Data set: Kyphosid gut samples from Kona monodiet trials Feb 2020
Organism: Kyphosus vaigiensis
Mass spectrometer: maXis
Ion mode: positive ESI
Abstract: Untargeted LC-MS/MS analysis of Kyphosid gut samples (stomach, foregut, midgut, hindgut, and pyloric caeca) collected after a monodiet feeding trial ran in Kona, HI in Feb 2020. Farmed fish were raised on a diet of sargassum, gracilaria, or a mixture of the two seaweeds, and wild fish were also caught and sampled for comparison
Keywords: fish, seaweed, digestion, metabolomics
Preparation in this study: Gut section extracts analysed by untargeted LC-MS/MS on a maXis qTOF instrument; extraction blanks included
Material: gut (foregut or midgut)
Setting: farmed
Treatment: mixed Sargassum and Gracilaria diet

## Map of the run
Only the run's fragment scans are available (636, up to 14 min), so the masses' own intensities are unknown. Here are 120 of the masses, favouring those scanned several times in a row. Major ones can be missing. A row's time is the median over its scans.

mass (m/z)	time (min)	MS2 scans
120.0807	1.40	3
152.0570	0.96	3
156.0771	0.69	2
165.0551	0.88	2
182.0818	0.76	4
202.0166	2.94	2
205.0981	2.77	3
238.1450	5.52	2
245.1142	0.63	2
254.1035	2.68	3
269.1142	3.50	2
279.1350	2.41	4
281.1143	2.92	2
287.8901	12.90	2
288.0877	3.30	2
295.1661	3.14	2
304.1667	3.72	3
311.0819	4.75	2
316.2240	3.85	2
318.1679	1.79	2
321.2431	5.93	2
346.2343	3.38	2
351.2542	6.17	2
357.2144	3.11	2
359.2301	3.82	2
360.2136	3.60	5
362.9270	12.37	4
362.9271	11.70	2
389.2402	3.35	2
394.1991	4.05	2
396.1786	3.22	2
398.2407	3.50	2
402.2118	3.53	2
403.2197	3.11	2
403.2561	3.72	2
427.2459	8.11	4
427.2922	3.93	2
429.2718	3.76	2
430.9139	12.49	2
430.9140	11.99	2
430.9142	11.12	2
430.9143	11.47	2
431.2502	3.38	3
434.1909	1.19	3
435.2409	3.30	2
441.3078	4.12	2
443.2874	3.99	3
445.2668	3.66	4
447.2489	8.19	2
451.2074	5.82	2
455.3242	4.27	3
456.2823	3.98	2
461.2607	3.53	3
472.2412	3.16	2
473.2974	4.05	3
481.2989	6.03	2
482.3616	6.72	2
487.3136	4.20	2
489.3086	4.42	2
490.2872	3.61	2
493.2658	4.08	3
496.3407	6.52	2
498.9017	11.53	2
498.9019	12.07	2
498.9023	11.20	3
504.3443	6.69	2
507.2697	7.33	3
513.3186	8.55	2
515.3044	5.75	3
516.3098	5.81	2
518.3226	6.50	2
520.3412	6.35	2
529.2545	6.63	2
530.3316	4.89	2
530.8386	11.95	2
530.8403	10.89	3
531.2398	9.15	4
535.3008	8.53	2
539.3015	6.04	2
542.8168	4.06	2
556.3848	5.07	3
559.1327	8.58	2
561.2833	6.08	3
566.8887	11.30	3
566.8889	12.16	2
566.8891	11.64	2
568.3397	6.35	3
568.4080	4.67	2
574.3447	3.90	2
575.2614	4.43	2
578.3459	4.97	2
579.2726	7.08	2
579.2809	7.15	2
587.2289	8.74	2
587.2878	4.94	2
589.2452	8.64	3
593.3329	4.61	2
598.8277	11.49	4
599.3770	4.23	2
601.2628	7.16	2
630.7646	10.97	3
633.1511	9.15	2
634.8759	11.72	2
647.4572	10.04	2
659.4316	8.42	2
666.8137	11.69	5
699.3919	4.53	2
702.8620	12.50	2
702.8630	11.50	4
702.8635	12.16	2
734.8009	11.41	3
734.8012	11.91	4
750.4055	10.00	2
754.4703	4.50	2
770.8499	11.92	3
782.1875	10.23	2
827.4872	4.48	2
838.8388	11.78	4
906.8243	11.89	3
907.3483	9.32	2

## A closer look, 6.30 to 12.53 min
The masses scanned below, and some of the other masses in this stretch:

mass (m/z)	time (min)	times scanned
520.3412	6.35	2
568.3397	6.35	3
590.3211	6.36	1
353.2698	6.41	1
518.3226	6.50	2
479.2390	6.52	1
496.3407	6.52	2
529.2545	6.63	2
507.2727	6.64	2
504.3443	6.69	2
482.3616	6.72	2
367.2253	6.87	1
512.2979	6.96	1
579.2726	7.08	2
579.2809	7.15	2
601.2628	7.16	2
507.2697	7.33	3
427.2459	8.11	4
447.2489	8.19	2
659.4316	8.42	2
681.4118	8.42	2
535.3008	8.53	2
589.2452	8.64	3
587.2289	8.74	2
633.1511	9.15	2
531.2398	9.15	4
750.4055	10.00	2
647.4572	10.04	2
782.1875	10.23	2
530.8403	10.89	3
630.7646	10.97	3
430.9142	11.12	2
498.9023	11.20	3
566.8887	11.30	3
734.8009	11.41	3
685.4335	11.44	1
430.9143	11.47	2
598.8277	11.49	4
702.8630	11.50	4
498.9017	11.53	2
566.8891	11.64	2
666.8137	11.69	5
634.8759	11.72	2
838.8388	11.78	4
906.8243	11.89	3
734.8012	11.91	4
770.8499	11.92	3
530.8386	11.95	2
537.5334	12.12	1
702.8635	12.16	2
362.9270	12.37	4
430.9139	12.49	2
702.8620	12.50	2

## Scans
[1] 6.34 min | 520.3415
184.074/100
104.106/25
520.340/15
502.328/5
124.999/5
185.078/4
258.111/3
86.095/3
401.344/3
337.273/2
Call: lysophosphatidylcholine; LPC 18:2; C26H50NO7P; [M+H]+. The chain is known only by its carbons and double bonds.
Assigned peaks: m/z 520.340 C26H51NO7P+ precursor | m/z 502.328 C26H49NO6P+ (H2O lost) | m/z 184.074 C5H15NO4P+ | m/z 104.106 C5H14NO+

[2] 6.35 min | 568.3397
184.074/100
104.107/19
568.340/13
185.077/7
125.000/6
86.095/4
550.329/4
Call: lysophosphatidylcholine; LPC 22:6; C30H50NO7P; [M+H]+.
Assigned peaks: m/z 568.340 C30H51NO7P+ precursor | m/z 184.074 C5H15NO4P+ | m/z 125.000 C2H6O4P+ | m/z 104.107 C5H14NO+ | m/z 86.095 C5H12N+

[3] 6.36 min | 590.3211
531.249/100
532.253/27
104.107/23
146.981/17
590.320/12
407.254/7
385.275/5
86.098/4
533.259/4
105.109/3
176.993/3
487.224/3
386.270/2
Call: Comes out with scan 2, and the two masses fit one molecule, C30H50NO7P, as [M+H]+ there and [M+Na]+ here. A weak lead: LPC 22:6, C30H50NO7P, [M+Na]+. (p = 0.63).
Assigned peaks: m/z 590.320 C30H50NNaO7P+ precursor | m/z 531.249 C27H41NaO7P+ (C3H9N lost) | m/z 146.981 C2H5NaO4P+ | m/z 104.107 C5H14NO+

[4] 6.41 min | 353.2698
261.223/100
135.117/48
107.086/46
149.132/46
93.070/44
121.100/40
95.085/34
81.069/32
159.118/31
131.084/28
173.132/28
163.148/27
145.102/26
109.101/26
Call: Likely formula C21H36O4 ([M+H]+, ion C21H37O4+). (p = 0.93).
Assigned peaks: m/z 173.132 C13H17+ | m/z 163.148 C12H19+ (C9H18O4 lost) | m/z 149.132 C11H17+ | m/z 145.102 C11H13+ | m/z 135.117 C10H15+ | m/z 131.084 C10H11+ | m/z 121.100 C9H13+ | m/z 109.101 C8H13+ | m/z 107.086 C8H11+ | m/z 95.085 C7H11+ | m/z 93.070 C7H9+

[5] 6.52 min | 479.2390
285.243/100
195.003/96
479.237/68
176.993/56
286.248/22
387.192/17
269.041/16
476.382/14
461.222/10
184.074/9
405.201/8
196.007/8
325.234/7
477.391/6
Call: Probably LPG 14:0, C20H41O9P, as [M+Na]+. (p = 0.88).
Assigned peaks: m/z 479.237 C20H41NaO9P+ precursor | m/z 405.201 C17H35NaO7P+ (C3H6O2 lost) | m/z 325.234 C17H34NaO4+ (C3H7O5P lost) | m/z 285.243 C17H33O3+ (C3H8NaO6P lost) | m/z 269.041 C8H14O8P+ | m/z 195.003 C3H9NaO6P+ | m/z 176.993 C3H7NaO5P+

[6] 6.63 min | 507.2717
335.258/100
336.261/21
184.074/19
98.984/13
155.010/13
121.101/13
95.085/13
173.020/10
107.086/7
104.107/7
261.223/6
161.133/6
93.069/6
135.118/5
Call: Probably LPG 18:3, C24H43O9P, as [M+H]+. (p = 0.74).
Assigned peaks: m/z 335.258 C21H35O3+ (C3H9O6P lost) | m/z 173.020 C3H10O6P+ | m/z 161.133 C12H17+ | m/z 155.010 C3H8O5P+ | m/z 121.101 C9H13+ | m/z 107.086 C8H11+ | m/z 98.984 H4O4P+ | m/z 95.085 C7H11+ | m/z 93.069 C7H9+

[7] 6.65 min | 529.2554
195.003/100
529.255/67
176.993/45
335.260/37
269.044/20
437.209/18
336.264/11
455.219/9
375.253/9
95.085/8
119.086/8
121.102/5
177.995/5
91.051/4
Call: Elutes with scan 6, and the two masses fit one molecule, C24H43O9P, as [M+H]+ there and [M+Na]+ here. A weak lead: LPG 18:3, C24H43O9P, [M+Na]+. (p = 0.53).
Assigned peaks: m/z 529.255 C24H43NaO9P+ precursor | m/z 437.209 C23H34O6P+ | m/z 375.253 C23H35O4+ | m/z 195.003 C3H9NaO6P+ | m/z 176.993 C3H7NaO5P+ | m/z 121.102 C9H13+ | m/z 119.086 C9H11+ | m/z 95.085 C7H11+

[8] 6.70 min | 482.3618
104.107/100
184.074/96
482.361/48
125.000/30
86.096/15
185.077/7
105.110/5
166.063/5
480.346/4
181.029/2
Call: C24H52NO6P, seen as [M+H]+: LPC O-16:0.
Assigned peaks: m/z 482.361 C24H53NO6P+ precursor | m/z 184.074 C5H15NO4P+ | m/z 166.063 C5H13NO3P+ | m/z 125.000 C2H6O4P+ | m/z 104.107 C5H14NO+ | m/z 86.096 C5H12N+

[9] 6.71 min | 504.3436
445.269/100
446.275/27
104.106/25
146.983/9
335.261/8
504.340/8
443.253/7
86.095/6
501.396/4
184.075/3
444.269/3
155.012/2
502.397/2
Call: Elutes with scan 8, and together they fit one molecule, C24H52NO6P, as [M+H]+ there and [M+Na]+ here. A weak lead: LPC O-16:0, C24H52NO6P, [M+Na]+. (p = 0.61).
Assigned peaks: m/z 504.340 C24H52NNaO6P+ precursor | m/z 445.269 C21H43NaO6P+ (C3H9N lost) | m/z 104.106 C5H14NO+

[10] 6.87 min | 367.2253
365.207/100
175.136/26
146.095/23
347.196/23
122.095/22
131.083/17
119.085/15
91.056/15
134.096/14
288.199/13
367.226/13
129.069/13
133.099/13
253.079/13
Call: Best ion formula, uncertain: C22H32NaO3+. A better scan would help confirm this.

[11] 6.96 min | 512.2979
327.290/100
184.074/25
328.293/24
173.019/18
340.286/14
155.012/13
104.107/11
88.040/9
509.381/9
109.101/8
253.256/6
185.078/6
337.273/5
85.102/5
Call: Probably LPS 17:0, C23H46NO9P, as [M+H]+. (p = 0.73).
Assigned peaks: m/z 337.273 C21H37O3+ | m/z 327.290 C20H39O3+ (C3H8NO6P lost) | m/z 184.074 C5H15NO4P+ | m/z 109.101 C8H13+ | m/z 104.107 C5H14NO+ | m/z 88.040 C3H6NO2+ | m/z 85.102 C6H13+

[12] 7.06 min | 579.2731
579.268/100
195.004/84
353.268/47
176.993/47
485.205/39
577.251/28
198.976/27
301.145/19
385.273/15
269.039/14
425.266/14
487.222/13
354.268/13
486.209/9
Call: A weak lead: LPG 22:6, C28H45O9P, [M+Na]+. A better scan would help confirm this. (p = 0.60).
Assigned peaks: m/z 579.268 C28H45NaO9P+ precursor | m/z 353.268 C21H37O4+ | m/z 301.145 C18H21O4+ | m/z 198.976 C5H5NaO5P+ | m/z 195.004 C3H9NaO6P+ | m/z 176.993 C3H7NaO5P+

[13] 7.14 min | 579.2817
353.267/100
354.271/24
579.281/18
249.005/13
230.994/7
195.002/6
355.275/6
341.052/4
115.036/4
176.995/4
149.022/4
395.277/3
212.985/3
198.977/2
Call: Probably SQMG 16:0, C25H48O11S, as [M+Na]+. (p = 0.74)

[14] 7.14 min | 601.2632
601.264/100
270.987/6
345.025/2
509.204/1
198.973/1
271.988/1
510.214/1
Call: Appears at about the same time as scan 13, and together they fit one molecule, C25H48O11S, as [M+Na]+ there and [M+2Na-H]+ here. Without that clue: Best ion formula, uncertain: C30H42NaO11+. A better scan would help confirm this. (p = 0.84).
Assigned peaks: m/z 601.264 C30H42NaO11+ precursor | m/z 509.204 C25H33O11+ (C5H9Na lost)

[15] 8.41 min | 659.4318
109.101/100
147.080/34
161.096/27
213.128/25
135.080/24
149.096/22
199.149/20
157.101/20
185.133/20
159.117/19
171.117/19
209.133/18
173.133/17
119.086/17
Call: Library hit: Fucoxanthin; C42H58O6; [M+H]+; C(C)(=O)OC1CC(C)(C)C(=C=CC(C)=CC=CC(C)=CC=CC=C(C)C=CC=C(C)C(=O)CC23OC2(C)CC(O)CC3(C)C)C(C)(O)C1. (Prenol lipids).
Assigned peaks: m/z 213.128 C15H17O+ | m/z 209.133 C16H17+ | m/z 199.149 C15H19+ | m/z 185.133 C14H17+ | m/z 173.133 C13H17+ | m/z 171.117 C13H15+ | m/z 161.096 C11H13O+ | m/z 159.117 C12H15+ | m/z 157.101 C12H13+ | m/z 149.096 C10H13O+ | m/z 147.080 C10H11O+ | m/z 135.080 C9H11O+ | m/z 119.086 C9H11+ | m/z 109.101 C8H13+

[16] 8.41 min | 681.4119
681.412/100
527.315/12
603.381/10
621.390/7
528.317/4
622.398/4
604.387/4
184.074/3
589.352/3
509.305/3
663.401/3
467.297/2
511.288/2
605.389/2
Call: Appears at about the same time as scan 15, and the two masses fit one molecule, C42H58O6, as [M+H]+ there and [M+Na]+ here. [M+Na]+ of C42H58O6, probably Fucoxanthin, CC(=O)OC1CC(C)(C)C(=C=CC(C)=CC=CC(C)=CC=CC=C(C)C=CC=C(C)C(=O)CC23OC2(C)CC(O)CC3(C)C)C(C)(O)C1. (p = 0.78). Likely class: Prenol lipids.
Chance of each structure for C42H58O6 [M+Na]+: Fucoxanthin, CC(=O)OC1CC(C)(C)C(=C=CC(C)=CC=CC(C)=CC=CC=C(C)C=CC=C(C)C(=O)CC23OC2(C)CC(O)CC3(C)C)C(C)(O)C1 0.78 | CC(=O)OC1CC(C)(C)C2(C=CC(C)=CC=CC(C)=CC=CC=C(C)C=CC=C(C)C(=O)CC34OC3(C)CC(O)CC4(C)C)OC2(C)C1 0.03 | something else 0.19
Assigned peaks: m/z 681.412 C42H58NaO6+ precursor | m/z 663.401 C42H56NaO5+ (H2O lost) | m/z 621.390 C40H54NaO4+ (C2H4O2 lost)

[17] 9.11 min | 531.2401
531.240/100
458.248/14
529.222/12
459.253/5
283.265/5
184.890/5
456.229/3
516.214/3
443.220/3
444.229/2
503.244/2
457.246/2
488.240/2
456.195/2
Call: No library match. Candidate ion formulas, none certain: C28H34F3N4OS+, score 0.15. Neutral losses: CO to 503.244.

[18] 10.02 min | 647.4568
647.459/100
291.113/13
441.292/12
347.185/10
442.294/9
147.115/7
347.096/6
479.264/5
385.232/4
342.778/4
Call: Ion formula C42H64O3P+; adduct and structure open. A better scan would help confirm this.

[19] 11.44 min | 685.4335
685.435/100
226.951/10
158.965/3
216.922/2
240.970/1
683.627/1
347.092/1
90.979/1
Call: Ion formula C42H63NaO4P+; adduct and structure open. This ion alone may not settle the call.

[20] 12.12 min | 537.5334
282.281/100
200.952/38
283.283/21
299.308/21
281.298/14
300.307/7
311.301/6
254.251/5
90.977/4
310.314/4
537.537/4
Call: Best ion formula, uncertain: C34H69N2O2+. A better scan would help confirm this.

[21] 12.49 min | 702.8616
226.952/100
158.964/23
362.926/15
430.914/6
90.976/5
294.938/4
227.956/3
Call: Likely salt cluster ion. A better scan would help confirm this. (p = 0.80)

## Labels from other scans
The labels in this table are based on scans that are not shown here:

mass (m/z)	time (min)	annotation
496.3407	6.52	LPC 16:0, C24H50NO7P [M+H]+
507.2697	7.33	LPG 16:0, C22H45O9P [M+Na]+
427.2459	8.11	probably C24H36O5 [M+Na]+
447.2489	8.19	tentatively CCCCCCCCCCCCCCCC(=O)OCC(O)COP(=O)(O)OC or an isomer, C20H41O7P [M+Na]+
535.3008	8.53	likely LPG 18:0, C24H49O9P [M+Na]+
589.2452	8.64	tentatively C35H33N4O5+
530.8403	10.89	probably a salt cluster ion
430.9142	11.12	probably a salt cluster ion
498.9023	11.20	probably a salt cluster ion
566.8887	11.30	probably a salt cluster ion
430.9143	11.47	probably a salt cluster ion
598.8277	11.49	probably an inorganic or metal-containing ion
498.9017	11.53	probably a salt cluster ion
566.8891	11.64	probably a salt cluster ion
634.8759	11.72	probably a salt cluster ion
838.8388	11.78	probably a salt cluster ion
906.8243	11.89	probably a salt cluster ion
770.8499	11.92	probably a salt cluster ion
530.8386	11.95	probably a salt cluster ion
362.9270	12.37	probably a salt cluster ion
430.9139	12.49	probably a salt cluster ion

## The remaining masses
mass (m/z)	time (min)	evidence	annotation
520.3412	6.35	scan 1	LPC 18:2, C26H50NO7P [M+H]+
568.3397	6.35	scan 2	LPC 22:6, C30H50NO7P [M+H]+
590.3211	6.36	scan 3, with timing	probably [M+Na]+ of the molecule that gives 568.3397 (LPC 22:6)
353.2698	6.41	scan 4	probably C21H36O4 [M+H]+
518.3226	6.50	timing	probably [M+Na]+ of the molecule that gives 496.3407 (LPC 16:0)
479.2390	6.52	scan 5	likely LPG 14:0, C20H41O9P [M+Na]+
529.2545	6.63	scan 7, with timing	probably [M+Na]+ of the molecule that gives 507.2727 (likely LPG 18:3)
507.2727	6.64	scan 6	likely LPG 18:3, C24H43O9P [M+H]+
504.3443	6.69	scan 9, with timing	probably [M+Na]+ of the molecule that gives 482.3616 (putatively LPC O-16:0)
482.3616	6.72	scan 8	putatively LPC O-16:0, C24H52NO6P [M+H]+
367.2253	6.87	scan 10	tentatively C22H32NaO3+
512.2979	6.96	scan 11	likely LPS 17:0, C23H46NO9P [M+H]+
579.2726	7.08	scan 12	tentatively LPG 22:6, C28H45O9P [M+Na]+
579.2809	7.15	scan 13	likely SQMG 16:0, C25H48O11S [M+Na]+
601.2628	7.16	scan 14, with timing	tentatively C30H42NaO11+, though it may just be [M+2Na-H]+ of the molecule that gives 579.2809 (likely SQMG 16:0)
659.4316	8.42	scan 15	putatively Fucoxanthin, C42H58O6 [M+H]+
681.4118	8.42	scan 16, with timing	probably [M+Na]+ of the molecule that gives 659.4316 (putatively Fucoxanthin)
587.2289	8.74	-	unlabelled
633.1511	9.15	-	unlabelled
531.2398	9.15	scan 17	unlabelled
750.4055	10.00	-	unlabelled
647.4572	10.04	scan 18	probably C42H64O3P+
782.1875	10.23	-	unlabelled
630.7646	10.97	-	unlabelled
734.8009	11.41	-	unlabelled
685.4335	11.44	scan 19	probably C42H63NaO4P+
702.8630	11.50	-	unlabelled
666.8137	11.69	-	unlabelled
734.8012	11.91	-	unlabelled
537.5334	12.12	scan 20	tentatively C34H69N2O2+
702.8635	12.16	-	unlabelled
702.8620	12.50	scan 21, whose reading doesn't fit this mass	unlabelled

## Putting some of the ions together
- At 6.35 min, 2 masses probably come from one molecule, LPC 22:6 (C30H50NO7P): 568.3397 [M+H]+ and 590.3211 [M+Na]+.
- At 6.52 min, 2 masses probably come from one molecule, LPC 16:0 (C24H50NO7P): 496.3407 [M+H]+ and 518.3226 [M+Na]+.
- At 6.64 min, 2 masses probably come from one molecule, likely LPG 18:3 (C24H43O9P): 507.2727 [M+H]+ and 529.2545 [M+Na]+.
- At 6.72 min, 2 masses probably come from one molecule, putatively LPC O-16:0 (C24H52NO6P): 482.3616 [M+H]+ and 504.3443 [M+Na]+.
- At 8.42 min, 2 masses probably come from one molecule, putatively Fucoxanthin (C42H58O6): 659.4316 [M+H]+ and 681.4118 [M+Na]+.